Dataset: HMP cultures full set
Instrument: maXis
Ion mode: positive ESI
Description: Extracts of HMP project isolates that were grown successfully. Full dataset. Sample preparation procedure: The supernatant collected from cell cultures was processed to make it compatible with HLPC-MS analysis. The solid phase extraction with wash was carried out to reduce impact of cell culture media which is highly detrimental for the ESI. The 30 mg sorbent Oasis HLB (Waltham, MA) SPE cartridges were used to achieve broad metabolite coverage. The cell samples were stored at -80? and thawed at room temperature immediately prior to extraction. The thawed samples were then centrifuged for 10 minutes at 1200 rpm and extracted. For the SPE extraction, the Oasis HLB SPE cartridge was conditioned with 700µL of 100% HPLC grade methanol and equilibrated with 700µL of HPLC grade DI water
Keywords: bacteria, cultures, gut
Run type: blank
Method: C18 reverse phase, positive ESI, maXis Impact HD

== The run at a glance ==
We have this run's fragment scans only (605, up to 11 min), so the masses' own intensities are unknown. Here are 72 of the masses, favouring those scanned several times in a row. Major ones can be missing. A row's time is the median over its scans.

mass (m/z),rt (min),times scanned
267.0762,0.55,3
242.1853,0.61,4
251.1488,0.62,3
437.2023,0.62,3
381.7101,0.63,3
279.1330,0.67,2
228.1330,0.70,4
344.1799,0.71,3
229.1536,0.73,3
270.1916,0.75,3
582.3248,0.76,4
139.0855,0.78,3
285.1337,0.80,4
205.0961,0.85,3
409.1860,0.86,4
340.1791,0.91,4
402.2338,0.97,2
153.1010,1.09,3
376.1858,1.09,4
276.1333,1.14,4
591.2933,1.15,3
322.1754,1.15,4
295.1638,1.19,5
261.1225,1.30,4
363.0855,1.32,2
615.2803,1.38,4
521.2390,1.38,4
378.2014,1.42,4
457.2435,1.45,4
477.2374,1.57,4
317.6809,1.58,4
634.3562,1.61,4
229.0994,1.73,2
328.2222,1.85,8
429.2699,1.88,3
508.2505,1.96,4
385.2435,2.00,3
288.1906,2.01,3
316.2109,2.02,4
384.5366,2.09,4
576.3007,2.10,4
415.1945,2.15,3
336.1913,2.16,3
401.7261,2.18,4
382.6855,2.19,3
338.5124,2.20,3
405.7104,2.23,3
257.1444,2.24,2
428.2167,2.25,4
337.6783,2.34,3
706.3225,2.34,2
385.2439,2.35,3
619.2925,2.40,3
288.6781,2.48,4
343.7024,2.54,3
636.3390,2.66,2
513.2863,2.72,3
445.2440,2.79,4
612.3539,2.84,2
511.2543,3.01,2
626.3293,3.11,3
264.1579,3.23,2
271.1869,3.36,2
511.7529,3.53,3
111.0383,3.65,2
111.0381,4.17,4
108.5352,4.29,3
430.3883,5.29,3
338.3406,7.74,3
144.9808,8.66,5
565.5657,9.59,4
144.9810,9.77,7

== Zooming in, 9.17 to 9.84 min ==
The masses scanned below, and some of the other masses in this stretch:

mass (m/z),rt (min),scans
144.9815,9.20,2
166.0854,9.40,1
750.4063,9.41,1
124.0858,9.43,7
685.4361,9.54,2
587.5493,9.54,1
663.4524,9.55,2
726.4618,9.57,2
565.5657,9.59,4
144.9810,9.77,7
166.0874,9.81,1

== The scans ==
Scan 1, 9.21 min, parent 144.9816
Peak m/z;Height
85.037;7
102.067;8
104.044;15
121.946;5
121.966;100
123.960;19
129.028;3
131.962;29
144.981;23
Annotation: Tentative composition C2H7ClO3P+. A better scan would help confirm this. Some main peaks are unassigned, so the spectrum may be mixed.

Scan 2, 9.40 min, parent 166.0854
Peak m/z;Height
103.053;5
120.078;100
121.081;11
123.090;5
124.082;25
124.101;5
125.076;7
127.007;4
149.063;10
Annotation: Tentative composition C9H12NO2+. A better scan would help confirm this.

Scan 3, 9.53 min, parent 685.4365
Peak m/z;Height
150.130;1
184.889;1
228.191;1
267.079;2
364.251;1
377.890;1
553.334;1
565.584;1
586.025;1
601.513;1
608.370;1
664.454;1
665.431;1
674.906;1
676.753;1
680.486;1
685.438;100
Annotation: Tentative composition C42H63NaO4P+. A better scan would help confirm this.

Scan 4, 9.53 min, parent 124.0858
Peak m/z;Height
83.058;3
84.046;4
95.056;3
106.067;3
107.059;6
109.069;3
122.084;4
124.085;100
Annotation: The ion is C6H10N3+. A better scan would help confirm this.

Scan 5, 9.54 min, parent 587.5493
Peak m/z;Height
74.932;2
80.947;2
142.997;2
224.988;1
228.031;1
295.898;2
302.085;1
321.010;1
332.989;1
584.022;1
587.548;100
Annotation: Tentative composition C36H72N2NaO2+. This ion alone may not settle the call.

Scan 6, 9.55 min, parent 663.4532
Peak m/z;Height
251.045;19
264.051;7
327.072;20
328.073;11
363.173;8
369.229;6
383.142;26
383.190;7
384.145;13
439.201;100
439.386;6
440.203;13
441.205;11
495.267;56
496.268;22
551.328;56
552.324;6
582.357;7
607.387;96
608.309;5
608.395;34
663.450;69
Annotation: Level 3: C42H63O4P | [M+H]+ | Tris(2,4-di-tert-butylphenyl)phosphate or isomer | CC(C)(C)c1ccc(OP(=O)(Oc2ccc(C(C)(C)C)cc2C(C)(C)C)Oc2ccc(C(C)(C)C)cc2C(C)(C)C)c(C(C)(C)C)c1.
Peak formulas, by exact mass: 663.450 = C42H64O4P+ precursor | 608.395 = C38H57O4P+• | 607.387 = C38H56O4P+ (loss of C4H8) | 551.328 = C34H48O4P+ (loss of C8H16) | 495.267 = C30H40O4P+ (loss of C12H24) | 439.201 = C26H32O4P+ | 384.145 = C22H25O4P+• | 383.142 = C22H24O4P+

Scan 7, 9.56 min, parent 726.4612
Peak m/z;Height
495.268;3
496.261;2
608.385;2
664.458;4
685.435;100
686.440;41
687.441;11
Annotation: Tentative composition C44H66NNaO4P+. This ion alone may not settle the call.

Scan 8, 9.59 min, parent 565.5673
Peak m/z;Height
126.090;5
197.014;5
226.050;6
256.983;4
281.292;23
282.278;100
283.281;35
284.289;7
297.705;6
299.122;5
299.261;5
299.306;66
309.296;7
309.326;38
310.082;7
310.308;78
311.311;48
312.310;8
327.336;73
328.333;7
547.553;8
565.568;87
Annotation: [M+H]+ of C36H72N2O2; probably N-[2-(hexadecanoylamino)ethyl]octadecanamide, CCCCCCCCCCCCCCCCCC(=O)NCCNC(=O)CCCCCCCCCCCCCCC or a near isomer.
Peak formulas, by exact mass: 565.568 = C36H73N2O2+ precursor | 547.553 = C36H71N2O+ (loss of H2O) | 327.336 = C20H43N2O+ | 310.308 = C20H40NO+ | 309.326 = C20H41N2+ | 299.306 = C18H39N2O+ | 282.278 = C18H36NO+ | 281.292 = C18H37N2+ | 126.090 = C7H12NO+

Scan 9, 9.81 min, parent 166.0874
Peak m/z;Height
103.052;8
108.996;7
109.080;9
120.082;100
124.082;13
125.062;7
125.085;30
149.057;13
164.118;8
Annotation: Tentative composition C9H12NO2+. A better scan would help confirm this.
Candidates, with the chance of each: Cinnamic acid, O=C(O)C=Cc1ccccc1 as [M+NH4]+ 21% | Phenylalanine, NC(Cc1ccccc1)C(=O)O as [M+H]+ 7% | other 72%
Peak formulas, by exact mass: 120.082 = C8H10N+ (loss of CH2O2)

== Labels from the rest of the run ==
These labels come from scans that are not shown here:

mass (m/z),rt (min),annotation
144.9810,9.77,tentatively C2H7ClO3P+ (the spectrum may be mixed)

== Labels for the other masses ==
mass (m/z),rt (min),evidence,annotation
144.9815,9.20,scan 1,tentatively C2H7ClO3P+ (the spectrum may be mixed)
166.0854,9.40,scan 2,tentatively C9H12NO2+
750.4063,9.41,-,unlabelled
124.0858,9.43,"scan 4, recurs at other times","probably C6H10N3+ (perhaps background, or a peak's tail)"
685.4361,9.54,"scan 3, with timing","probably [M+Na]+ of the molecule that gives 663.4524 (tentatively Tris(2,4-di-tert-butylphenyl)phosphate or an isomer), usually a lab contaminant"
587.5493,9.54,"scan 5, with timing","probably [M+Na]+ of the molecule that gives 565.5657 (likely N-[2-(hexadecanoylamino)ethyl]octadecanamide or an isomer), usually a lab contaminant"
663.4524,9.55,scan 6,"tentatively Tris(2,4-di-tert-butylphenyl)phosphate or an isomer, C42H63O4P [M+H]+, usually a lab contaminant"
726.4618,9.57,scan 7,tentatively C44H66NNaO4P+
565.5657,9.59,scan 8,"likely N-[2-(hexadecanoylamino)ethyl]octadecanamide or an isomer, C36H72N2O2 [M+H]+, usually a lab contaminant"
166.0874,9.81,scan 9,tentatively C9H12NO2+

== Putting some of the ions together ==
- At 9.55 min, 2 masses probably come from one molecule, tentatively Tris(2,4-di-tert-butylphenyl)phosphate or an isomer (C42H63O4P), usually a lab contaminant: 663.4524 [M+H]+ and 685.4361 [M+Na]+.
- At 9.59 min, 2 masses probably come from one molecule, likely N-[2-(hexadecanoylamino)ethyl]octadecanamide or an isomer (C36H72N2O2), usually a lab contaminant: 565.5657 [M+H]+ and 587.5493 [M+Na]+.